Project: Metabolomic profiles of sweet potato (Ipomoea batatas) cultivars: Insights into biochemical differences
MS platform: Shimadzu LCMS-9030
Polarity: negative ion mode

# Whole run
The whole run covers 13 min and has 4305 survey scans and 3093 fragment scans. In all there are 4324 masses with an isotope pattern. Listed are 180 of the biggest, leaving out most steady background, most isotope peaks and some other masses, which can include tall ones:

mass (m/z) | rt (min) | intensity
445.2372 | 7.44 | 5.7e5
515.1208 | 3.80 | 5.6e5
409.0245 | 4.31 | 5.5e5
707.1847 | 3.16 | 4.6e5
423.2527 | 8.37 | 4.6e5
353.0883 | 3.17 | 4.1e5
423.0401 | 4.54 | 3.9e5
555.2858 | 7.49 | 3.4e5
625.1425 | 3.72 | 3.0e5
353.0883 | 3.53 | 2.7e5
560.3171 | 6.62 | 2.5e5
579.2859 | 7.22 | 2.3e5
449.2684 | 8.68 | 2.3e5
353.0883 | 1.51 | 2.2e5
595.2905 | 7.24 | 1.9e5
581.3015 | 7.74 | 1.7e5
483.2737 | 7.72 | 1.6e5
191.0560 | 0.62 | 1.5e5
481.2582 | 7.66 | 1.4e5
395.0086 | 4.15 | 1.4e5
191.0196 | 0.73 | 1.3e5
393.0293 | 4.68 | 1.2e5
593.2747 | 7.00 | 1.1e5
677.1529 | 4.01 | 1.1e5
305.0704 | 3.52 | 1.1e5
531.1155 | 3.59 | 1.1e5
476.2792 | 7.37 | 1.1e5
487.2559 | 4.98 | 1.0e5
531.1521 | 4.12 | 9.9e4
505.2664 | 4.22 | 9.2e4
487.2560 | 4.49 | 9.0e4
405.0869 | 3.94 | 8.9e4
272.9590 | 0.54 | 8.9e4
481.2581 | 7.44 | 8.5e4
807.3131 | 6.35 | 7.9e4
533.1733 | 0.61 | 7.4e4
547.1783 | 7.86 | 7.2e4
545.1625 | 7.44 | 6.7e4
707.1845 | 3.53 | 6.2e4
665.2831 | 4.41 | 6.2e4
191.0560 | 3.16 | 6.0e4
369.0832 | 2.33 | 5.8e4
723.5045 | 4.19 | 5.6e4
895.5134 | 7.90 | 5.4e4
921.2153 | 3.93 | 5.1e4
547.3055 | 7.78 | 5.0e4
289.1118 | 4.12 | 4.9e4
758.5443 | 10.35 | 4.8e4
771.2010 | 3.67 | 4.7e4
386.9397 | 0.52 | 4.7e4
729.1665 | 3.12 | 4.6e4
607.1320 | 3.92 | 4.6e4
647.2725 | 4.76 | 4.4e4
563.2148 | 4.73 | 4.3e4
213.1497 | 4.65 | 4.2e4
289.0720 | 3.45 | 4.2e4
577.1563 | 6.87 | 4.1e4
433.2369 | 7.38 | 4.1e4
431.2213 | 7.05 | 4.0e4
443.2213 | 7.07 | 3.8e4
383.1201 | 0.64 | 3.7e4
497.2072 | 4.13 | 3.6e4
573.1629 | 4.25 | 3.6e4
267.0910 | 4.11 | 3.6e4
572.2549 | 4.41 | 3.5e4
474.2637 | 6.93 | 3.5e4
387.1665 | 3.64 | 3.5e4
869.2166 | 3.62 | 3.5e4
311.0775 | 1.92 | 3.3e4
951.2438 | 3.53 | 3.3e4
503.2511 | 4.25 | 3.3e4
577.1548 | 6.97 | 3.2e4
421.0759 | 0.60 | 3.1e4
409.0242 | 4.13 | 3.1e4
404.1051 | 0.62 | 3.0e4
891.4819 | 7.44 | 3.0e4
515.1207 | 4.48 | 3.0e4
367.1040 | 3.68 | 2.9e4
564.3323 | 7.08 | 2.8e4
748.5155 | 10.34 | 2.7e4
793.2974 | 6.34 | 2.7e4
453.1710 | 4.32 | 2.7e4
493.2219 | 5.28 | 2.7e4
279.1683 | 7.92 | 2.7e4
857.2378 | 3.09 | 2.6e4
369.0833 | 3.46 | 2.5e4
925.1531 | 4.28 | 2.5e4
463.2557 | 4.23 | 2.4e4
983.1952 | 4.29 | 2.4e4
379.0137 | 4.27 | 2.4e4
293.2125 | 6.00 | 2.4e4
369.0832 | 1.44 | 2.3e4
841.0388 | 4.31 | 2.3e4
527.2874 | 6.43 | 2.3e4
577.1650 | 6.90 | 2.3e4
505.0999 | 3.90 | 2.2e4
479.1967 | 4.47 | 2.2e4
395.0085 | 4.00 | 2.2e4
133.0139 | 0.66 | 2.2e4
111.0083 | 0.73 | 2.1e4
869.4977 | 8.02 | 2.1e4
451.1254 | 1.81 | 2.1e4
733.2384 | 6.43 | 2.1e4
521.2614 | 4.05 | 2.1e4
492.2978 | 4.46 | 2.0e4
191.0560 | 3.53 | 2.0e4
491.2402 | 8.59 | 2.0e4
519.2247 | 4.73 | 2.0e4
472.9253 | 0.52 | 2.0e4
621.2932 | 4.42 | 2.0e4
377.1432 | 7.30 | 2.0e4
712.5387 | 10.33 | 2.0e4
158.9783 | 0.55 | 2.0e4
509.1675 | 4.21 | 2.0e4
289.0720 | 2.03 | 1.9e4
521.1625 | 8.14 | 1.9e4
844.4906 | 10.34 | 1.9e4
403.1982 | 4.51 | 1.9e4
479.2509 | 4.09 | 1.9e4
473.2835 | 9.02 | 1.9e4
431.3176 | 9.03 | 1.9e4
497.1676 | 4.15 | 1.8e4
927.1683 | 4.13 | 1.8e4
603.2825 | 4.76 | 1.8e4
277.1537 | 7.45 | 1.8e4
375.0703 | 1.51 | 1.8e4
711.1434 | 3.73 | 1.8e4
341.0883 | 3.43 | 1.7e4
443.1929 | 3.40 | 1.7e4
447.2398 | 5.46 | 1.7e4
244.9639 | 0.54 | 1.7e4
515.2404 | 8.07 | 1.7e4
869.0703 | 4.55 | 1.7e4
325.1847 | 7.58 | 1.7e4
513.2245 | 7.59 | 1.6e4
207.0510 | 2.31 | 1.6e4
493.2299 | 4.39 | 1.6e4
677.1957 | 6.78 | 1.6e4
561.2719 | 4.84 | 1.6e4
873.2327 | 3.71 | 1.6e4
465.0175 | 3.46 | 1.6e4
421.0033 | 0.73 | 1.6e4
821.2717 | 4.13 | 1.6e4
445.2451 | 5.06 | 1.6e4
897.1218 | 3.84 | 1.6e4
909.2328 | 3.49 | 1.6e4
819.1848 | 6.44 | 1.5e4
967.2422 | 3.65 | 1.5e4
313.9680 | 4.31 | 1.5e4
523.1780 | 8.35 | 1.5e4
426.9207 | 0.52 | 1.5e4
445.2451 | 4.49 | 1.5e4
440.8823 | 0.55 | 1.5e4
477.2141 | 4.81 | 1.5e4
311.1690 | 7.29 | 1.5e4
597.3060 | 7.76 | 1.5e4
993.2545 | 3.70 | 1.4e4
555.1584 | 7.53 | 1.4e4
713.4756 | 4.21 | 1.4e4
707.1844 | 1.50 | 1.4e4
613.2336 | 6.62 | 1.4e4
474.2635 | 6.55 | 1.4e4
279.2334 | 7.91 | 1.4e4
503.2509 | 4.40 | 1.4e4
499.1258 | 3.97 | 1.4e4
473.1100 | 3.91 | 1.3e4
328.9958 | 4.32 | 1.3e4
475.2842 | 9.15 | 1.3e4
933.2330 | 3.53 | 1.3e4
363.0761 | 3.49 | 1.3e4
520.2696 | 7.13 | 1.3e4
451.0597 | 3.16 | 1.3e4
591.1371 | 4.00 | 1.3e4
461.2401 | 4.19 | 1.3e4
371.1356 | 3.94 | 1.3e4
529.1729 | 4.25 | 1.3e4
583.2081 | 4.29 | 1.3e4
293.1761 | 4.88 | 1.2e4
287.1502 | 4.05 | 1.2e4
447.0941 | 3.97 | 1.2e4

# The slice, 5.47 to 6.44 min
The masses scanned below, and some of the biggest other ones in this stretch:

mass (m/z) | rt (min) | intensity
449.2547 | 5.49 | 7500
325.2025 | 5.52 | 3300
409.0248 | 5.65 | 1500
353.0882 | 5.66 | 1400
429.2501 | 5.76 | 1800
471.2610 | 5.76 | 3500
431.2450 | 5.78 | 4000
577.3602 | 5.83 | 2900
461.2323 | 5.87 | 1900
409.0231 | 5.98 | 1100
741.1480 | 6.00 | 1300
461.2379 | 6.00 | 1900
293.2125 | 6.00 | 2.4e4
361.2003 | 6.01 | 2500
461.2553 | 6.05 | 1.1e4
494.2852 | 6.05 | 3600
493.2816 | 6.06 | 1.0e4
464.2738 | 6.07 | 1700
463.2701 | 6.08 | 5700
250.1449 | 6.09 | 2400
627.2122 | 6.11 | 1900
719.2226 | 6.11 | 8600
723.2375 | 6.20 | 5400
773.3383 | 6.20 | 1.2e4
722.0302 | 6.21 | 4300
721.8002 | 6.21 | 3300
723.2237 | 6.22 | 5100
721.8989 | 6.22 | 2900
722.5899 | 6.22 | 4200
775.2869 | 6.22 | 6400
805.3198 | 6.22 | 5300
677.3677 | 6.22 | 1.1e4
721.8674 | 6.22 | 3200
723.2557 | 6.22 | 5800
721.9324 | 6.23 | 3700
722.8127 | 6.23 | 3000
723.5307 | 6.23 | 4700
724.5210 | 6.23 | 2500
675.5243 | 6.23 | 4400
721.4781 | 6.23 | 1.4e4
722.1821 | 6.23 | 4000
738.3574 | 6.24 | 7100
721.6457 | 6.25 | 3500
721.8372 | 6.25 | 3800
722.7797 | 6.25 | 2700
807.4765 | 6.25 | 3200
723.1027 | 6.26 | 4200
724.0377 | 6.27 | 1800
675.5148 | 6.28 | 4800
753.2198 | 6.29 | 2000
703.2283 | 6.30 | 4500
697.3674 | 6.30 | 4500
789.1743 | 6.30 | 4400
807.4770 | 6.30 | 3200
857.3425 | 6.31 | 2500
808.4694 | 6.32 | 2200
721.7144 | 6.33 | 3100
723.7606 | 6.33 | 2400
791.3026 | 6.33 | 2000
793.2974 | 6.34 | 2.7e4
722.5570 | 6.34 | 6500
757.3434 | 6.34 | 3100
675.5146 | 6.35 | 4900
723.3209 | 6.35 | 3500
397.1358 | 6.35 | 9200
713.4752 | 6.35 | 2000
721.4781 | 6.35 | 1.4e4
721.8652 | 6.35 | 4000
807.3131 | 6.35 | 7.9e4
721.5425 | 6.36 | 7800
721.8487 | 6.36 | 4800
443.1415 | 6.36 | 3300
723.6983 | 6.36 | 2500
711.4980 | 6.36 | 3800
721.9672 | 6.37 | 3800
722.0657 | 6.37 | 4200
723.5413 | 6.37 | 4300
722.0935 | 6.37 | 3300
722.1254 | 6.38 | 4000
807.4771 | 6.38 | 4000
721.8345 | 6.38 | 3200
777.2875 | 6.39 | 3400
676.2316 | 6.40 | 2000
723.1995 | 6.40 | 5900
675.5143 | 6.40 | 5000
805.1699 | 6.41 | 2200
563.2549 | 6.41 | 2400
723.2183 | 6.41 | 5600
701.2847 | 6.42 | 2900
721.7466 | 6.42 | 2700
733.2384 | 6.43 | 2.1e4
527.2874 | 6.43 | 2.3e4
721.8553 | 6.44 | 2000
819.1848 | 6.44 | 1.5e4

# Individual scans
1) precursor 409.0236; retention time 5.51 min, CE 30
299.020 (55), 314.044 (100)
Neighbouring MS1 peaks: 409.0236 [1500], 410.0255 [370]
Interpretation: Ion C17H13O10S-, likely [M-H]- of C17H14O10S; structure open.

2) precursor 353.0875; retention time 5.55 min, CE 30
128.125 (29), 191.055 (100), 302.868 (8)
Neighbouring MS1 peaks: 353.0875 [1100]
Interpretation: Likely Chlorogenic Acid, O=C(C=Cc1ccc(O)c(O)c1)OC1CC(O)(C(=O)O)CC(O)C1O or a close isomer (C16H18O9, [M-H]-). Estimated probability 0.84.
Candidates for C16H18O9 [M-H]-, with the chance of each: Chlorogenic Acid, O=C(C=Cc1ccc(O)c(O)c1)OC1CC(O)(C(=O)O)CC(O)C1O 0.47; 1-Caffeoylquinic acid, O=C(C=Cc1ccc(O)c(O)c1)OC1(C(=O)O)CC(O)C(O)C(O)C1 0.03; other 0.50

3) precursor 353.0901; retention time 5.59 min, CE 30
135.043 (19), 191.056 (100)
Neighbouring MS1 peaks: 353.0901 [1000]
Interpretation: Ion formula C16H17O9-; adduct and structure open. Estimated probability 1.00. Likely class: Organooxygen compounds. May be an in-source fragment.

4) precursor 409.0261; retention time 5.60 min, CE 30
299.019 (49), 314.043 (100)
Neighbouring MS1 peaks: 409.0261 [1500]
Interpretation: Ion C17H13O10S-, likely [M-H]- of C17H14O10S; structure open. Estimated probability 0.99.

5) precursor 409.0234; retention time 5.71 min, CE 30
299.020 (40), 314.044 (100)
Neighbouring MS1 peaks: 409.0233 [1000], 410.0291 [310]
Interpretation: Best ion formula, uncertain: C17H13O10S-. This scan alone may not settle the call.

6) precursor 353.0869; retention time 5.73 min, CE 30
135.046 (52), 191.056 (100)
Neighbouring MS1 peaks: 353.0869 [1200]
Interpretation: Likely Chlorogenic Acid, O=C(C=Cc1ccc(O)c(O)c1)OC1CC(O)(C(=O)O)CC(O)C1O (C16H18O9, [M-H]-). Estimated probability 0.84. Likely class: Cinnamic acids and derivatives.
Candidates for C16H18O9 [M-H]-, with the chance of each: Chlorogenic Acid, O=C(C=Cc1ccc(O)c(O)c1)OC1CC(O)(C(=O)O)CC(O)C1O 0.84; Cryptochlorogenic acid, O=C(C=Cc1ccc(O)c(O)c1)OC1C(O)CC(O)(C(=O)O)CC1O 0.04; other 0.12

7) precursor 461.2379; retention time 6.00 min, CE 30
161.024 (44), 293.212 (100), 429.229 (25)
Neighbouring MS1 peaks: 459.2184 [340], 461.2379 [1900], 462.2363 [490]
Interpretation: Best ion formula, uncertain: C22H37O10-. This scan alone may not settle the call. Estimated probability 0.88.

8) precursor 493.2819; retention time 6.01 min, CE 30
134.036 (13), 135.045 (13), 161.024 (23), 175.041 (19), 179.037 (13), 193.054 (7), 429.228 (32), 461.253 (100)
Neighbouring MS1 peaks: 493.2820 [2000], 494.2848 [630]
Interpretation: Mass differences fit CH4O to 461.253. Peaks explained: 461.253 C26H37O7-, 429.228 C25H33O6-, 161.024 C9H5O3-, 135.045 C8H7O2-. Ion C27H41O8-, likely [M-H]- of C27H42O8; structure open. Estimated probability 0.72.

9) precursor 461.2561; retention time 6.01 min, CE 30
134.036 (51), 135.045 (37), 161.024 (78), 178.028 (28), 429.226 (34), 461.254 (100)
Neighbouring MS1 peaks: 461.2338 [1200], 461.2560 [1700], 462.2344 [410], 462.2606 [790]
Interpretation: Elutes with scan 8, whose fragments include this mass, so it may be a piece formed before the scan. Going by this scan only: Best ion formula, uncertain: C26H37O7-. Estimated probability 0.53.

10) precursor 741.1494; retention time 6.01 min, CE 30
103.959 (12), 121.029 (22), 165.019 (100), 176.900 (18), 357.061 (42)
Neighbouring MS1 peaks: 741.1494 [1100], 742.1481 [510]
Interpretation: Tentatively O=C(O)c1ccc(C(=O)OCCOC(=O)c2ccc(C(=O)OCCOC(=O)c3ccc(C(=O)OCCOC(=O)c4ccc(C(=O)O)cc4)cc3)cc2)cc1 (C38H30O16, [M-H]-). This scan alone may not settle the call. Estimated probability 0.51.
Candidates for C38H30O16 [M-H]-, with the chance of each: O=C(O)c1ccc(C(=O)OCCOC(=O)c2ccc(C(=O)OCCOC(=O)c3ccc(C(=O)OCCOC(=O)c4ccc(C(=O)O)cc4)cc3)cc2)cc1 0.51; other 0.49

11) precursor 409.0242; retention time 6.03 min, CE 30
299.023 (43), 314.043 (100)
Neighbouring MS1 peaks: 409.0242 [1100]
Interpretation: Ion C17H13O10S-, likely [M-H]- of C17H14O10S; structure open. Estimated probability 0.99. Likely class: Flavonoids.

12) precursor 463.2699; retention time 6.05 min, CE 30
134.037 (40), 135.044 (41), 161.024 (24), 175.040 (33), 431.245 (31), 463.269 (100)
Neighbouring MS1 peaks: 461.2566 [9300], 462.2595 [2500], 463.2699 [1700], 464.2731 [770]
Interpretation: Best ion formula, uncertain: C26H39O7-. This scan alone may not settle the call. Estimated probability 0.80.

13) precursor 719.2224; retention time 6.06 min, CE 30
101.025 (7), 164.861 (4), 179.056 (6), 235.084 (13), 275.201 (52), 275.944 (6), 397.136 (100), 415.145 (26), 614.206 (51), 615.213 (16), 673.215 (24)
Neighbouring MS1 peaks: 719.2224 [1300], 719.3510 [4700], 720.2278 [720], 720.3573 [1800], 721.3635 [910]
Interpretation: By mass alone: 101.025 C4H5O3-. The spectrum may be mixed.

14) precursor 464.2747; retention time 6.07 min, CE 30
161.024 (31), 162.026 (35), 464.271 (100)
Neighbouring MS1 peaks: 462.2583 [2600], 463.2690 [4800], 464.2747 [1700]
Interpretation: Best ion formula, uncertain: C26H39O7-. What was isolated is the M+1 isotope of that ion.

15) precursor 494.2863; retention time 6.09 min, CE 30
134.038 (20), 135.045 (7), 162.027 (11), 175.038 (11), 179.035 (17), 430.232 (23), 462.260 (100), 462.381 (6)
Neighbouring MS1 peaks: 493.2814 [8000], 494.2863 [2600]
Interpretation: Best ion formula, uncertain: C27H41O8-. What was isolated is the M+1 isotope of that ion. Estimated probability 0.65.

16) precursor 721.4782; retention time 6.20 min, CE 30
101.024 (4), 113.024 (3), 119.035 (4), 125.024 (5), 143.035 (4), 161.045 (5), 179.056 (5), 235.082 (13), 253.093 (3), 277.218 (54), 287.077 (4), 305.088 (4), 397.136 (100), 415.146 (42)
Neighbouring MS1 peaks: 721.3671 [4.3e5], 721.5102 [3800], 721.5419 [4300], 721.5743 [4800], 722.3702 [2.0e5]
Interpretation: Tentative formulas, best first: C36H70N2O10P- 0.25. The spectrum may be mixed.

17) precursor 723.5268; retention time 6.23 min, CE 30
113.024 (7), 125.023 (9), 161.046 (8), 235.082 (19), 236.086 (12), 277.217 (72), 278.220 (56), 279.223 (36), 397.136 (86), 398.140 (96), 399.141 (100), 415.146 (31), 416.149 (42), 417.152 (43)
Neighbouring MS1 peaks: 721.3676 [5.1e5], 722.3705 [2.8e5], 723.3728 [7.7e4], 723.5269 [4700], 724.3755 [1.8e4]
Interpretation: By mass alone: 113.024 C5H5O3-. The spectrum may be mixed.

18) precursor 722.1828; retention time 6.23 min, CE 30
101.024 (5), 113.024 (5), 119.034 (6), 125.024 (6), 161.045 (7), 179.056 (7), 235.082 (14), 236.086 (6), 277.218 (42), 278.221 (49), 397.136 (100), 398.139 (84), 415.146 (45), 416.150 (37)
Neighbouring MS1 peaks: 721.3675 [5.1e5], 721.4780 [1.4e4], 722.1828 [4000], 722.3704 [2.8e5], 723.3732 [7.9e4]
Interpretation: By mass alone: 161.045 C6H9O5-, 125.024 C6H5O3-, 113.024 C5H5O3-, 101.024 C4H5O3-. The spectrum may be mixed.

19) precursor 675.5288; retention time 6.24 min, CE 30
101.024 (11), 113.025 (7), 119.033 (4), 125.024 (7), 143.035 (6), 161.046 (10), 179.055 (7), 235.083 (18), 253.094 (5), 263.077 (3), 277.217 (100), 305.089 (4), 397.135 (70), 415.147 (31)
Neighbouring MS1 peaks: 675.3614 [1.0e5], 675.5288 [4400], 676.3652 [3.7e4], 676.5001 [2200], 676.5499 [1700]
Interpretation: By mass alone: 125.024 C6H5O3-, 113.025 C5H5O3-, 101.024 C4H5O3-. The spectrum may be mixed.

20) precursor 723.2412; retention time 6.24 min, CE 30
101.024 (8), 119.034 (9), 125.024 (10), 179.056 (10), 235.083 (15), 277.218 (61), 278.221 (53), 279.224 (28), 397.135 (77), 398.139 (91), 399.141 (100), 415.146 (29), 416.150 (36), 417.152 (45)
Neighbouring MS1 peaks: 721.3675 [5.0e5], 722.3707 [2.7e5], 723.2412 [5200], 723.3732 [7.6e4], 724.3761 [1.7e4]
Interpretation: By mass alone: 125.024 C6H5O3-, 101.024 C4H5O3-. The spectrum may be mixed.

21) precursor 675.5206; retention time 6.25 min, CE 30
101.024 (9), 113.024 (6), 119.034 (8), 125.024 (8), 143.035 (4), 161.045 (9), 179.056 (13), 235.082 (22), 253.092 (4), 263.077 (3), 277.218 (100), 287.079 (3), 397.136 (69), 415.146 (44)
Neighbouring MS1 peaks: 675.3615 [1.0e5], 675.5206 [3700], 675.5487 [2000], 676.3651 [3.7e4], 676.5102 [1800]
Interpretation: By mass alone: 161.045 C6H9O5-, 113.024 C5H5O3-, 101.024 C4H5O3-. The spectrum may be mixed.

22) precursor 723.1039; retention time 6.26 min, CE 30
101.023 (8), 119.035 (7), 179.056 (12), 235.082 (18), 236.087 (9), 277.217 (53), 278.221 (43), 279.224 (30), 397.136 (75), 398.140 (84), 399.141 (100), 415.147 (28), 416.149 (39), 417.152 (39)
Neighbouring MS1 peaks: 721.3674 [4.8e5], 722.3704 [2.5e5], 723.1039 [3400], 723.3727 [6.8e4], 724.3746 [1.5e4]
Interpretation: No confident match or formula. The spectrum may be mixed.

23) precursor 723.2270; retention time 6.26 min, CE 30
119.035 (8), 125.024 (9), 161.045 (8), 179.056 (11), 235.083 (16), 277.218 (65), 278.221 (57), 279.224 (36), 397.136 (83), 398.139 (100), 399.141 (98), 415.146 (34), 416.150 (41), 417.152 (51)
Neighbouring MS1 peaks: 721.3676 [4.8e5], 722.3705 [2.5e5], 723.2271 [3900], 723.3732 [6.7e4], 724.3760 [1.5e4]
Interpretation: By mass alone: 161.045 C6H9O5-, 125.024 C6H5O3-. The spectrum may be mixed.

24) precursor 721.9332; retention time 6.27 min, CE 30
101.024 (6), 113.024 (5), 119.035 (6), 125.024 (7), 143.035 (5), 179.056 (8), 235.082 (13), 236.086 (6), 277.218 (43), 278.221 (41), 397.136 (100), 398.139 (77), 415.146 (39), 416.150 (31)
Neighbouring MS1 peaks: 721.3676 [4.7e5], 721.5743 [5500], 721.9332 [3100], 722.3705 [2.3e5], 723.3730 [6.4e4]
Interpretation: By mass alone: 125.024 C6H5O3-, 113.024 C5H5O3-, 101.024 C4H5O3-. The spectrum may be mixed.

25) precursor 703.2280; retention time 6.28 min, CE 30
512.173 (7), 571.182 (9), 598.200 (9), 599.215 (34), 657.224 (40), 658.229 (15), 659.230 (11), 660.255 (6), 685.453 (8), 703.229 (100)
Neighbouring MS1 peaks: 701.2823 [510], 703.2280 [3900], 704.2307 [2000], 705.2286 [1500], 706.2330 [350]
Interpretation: Mass differences fit C5H8O4 to 571.182. Tentative formulas, best first: C40H35N2O10- 0.09.

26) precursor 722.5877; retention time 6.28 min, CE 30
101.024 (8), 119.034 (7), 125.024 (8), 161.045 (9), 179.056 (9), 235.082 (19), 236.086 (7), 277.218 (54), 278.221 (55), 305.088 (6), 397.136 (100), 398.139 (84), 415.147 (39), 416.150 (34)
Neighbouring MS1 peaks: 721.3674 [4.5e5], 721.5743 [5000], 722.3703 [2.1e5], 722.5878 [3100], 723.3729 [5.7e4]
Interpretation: By mass alone: 161.045 C6H9O5-, 101.024 C4H5O3-. The spectrum may be mixed.

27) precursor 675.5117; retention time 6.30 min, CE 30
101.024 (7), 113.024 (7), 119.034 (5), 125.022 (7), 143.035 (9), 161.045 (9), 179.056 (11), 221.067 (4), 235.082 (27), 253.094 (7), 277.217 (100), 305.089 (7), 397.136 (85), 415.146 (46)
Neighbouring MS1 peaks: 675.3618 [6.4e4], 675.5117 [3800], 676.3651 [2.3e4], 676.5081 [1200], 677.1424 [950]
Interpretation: By mass alone: 143.035 C6H7O4-, 113.024 C5H5O3-, 101.024 C4H5O3-. The spectrum may be mixed.

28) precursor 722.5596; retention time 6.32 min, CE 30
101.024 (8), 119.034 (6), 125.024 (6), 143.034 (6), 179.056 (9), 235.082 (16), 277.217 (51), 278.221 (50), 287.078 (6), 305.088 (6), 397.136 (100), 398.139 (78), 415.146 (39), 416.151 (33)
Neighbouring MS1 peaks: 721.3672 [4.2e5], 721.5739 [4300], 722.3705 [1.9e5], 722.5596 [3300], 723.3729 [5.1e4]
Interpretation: Likely multiply charged ion. Another ion of the same compound would help confirm this. Estimated probability 0.90. The spectrum may be mixed.

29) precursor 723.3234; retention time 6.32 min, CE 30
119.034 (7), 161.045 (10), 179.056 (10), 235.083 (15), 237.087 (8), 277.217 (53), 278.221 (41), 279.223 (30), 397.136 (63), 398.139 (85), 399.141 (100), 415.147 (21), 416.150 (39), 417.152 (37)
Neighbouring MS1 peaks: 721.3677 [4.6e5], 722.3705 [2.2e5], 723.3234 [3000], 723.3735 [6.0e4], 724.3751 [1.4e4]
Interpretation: Unassigned. The spectrum may be mixed.

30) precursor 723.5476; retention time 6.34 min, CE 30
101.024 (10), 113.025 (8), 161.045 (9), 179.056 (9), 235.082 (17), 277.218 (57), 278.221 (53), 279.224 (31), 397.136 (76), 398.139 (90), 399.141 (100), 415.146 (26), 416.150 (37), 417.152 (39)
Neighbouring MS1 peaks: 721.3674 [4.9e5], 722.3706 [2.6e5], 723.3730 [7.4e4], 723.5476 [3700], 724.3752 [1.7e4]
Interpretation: By mass alone: 101.024 C4H5O3-. The spectrum may be mixed.

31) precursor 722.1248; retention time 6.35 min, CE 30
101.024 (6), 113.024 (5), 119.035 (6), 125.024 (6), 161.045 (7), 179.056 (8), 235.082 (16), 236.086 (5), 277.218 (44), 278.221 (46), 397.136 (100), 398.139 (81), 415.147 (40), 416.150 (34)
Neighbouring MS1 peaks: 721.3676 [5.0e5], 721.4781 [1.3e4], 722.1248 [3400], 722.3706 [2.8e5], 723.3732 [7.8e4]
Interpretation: By mass alone: 161.045 C6H9O5-, 119.035 C4H7O4-, 113.024 C5H5O3-, 101.024 C4H5O3-. The spectrum may be mixed.

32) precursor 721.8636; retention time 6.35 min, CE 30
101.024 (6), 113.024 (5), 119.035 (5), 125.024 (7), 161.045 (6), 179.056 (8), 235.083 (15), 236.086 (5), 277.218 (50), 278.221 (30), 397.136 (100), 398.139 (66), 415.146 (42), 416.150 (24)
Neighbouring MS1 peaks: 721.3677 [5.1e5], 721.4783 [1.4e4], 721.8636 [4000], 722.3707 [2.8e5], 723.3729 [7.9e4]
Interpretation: By mass alone: 161.045 C6H9O5-, 125.024 C6H5O3-, 101.024 C4H5O3-. The spectrum may be mixed.

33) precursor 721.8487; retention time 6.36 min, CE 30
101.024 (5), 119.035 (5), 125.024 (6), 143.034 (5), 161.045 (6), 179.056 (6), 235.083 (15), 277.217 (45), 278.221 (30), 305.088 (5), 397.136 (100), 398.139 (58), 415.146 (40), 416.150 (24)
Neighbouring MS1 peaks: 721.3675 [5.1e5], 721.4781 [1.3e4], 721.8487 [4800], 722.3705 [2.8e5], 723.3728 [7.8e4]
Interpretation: By mass alone: 161.045 C6H9O5-, 125.024 C6H5O3-, 101.024 C4H5O3-. The spectrum may be mixed.

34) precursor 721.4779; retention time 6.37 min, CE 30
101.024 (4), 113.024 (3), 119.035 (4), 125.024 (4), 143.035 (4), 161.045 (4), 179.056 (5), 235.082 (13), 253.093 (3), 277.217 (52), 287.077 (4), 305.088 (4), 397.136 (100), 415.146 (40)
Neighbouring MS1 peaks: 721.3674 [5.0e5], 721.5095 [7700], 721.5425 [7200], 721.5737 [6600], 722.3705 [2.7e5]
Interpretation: Tentative formulas, best first: C36H70N2O10P- 0.25. The spectrum may be mixed.

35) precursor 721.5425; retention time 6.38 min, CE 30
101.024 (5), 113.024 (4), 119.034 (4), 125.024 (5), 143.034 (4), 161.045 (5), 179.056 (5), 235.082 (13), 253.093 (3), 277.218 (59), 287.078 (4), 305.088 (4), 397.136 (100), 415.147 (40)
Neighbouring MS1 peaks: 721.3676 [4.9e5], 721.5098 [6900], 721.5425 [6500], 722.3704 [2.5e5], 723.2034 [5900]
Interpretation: By mass alone: 125.024 C6H5O3-, 101.024 C4H5O3-. The spectrum may be mixed.

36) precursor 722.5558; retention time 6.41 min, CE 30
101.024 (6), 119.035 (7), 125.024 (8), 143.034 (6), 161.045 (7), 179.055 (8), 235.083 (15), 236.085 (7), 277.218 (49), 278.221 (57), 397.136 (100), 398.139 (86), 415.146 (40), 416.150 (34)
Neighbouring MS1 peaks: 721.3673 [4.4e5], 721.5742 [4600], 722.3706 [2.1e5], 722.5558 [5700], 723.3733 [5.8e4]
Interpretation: Likely multiply charged ion. Another ion of the same compound would help confirm this. Estimated probability 0.90. The spectrum may be mixed.

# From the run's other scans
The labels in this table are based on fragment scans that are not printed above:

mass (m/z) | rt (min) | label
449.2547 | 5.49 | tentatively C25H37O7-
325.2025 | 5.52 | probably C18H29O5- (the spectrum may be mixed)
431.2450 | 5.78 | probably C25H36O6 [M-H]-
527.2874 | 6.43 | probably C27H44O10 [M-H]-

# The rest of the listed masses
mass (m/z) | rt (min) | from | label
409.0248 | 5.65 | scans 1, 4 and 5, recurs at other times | probably C17H14O10S [M-H]- (perhaps background, or a peak's tail)
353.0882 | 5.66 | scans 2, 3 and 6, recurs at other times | likely Chlorogenic Acid or an isomer, C16H18O9 [M-H]- (perhaps background, or a peak's tail)
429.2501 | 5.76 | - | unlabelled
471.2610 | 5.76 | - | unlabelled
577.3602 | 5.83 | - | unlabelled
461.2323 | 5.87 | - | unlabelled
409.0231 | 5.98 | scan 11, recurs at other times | probably C17H14O10S [M-H]- (perhaps background, or a peak's tail)
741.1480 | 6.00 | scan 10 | tentatively O=C(O)c1ccc(C(=O)OCCOC(=O)c2ccc(C(=O)OCCOC(=O)c3ccc(C(=O)OCCOC(=O)c4ccc(C(=O)O)cc4)cc3)cc2)cc1, C38H30O16 [M-H]-, usually a lab contaminant
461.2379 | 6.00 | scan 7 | tentatively C22H37O10-
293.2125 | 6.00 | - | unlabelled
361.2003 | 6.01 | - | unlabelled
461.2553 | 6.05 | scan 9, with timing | C26H37O7-, probably an in-source fragment of the molecule that gives 493.2816 (C27H42O8)
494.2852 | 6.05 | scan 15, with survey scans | probably an isotope peak of 493.2816
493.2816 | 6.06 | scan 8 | probably C27H42O8 [M-H]-
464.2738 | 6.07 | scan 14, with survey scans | probably an isotope peak of 463.2701
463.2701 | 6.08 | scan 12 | tentatively C26H39O7-
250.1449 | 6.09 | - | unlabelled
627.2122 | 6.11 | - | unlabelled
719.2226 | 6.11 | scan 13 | unlabelled
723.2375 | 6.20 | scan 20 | unlabelled
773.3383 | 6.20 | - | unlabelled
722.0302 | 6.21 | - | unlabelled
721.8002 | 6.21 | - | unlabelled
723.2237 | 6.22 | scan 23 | unlabelled
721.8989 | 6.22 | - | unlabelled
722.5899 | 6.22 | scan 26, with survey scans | probably an isotope peak of 722.0931
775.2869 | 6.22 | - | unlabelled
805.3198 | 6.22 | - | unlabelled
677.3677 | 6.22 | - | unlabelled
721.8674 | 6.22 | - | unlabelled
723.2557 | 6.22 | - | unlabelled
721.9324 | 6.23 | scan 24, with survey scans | probably an isotope peak of 721.6063
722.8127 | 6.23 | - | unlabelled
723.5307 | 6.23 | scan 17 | unlabelled
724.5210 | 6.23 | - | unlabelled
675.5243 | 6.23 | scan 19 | unlabelled
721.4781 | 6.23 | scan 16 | unlabelled
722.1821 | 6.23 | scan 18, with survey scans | probably an isotope peak of 721.8372
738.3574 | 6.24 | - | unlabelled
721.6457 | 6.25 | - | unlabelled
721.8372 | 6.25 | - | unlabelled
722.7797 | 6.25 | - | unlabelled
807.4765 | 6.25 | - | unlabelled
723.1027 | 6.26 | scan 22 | unlabelled
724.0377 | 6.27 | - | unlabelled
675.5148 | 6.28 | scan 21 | unlabelled
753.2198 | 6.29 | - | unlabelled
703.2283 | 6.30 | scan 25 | unlabelled
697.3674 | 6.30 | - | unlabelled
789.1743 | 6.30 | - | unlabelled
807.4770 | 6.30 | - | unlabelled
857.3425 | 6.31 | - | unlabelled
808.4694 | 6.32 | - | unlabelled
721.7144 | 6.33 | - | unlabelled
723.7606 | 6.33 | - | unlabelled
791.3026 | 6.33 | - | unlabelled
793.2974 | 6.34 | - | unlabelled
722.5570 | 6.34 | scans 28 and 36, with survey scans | probably an isotope peak of 722.0657
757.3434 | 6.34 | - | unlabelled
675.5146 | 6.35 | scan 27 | unlabelled
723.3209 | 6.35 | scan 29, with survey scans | probably an isotope peak of 722.8137
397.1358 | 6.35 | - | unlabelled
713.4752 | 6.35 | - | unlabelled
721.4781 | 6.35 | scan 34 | unlabelled
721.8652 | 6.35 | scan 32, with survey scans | probably an isotope peak of 721.5425
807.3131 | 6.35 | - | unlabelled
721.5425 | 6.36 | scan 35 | unlabelled
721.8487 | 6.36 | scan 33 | unlabelled
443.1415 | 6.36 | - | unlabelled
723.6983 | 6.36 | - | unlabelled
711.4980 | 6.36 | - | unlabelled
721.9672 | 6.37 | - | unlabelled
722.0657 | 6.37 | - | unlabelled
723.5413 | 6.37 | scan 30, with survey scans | probably an isotope peak of 723.2183
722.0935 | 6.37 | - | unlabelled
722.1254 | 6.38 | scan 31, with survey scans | probably an isotope peak of 721.8002
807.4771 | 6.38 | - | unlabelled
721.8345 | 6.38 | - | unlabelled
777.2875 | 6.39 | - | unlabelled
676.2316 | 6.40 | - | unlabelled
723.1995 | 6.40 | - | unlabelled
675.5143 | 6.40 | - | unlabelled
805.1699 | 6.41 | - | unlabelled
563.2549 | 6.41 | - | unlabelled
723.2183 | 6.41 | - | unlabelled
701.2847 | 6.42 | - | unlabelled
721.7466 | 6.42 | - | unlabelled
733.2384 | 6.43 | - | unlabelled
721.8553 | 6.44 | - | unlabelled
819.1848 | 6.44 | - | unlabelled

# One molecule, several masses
- At 6.06 min, 2 masses probably come from one molecule, C27H42O8: 493.2816 [M-H]- and 461.2553 fragment.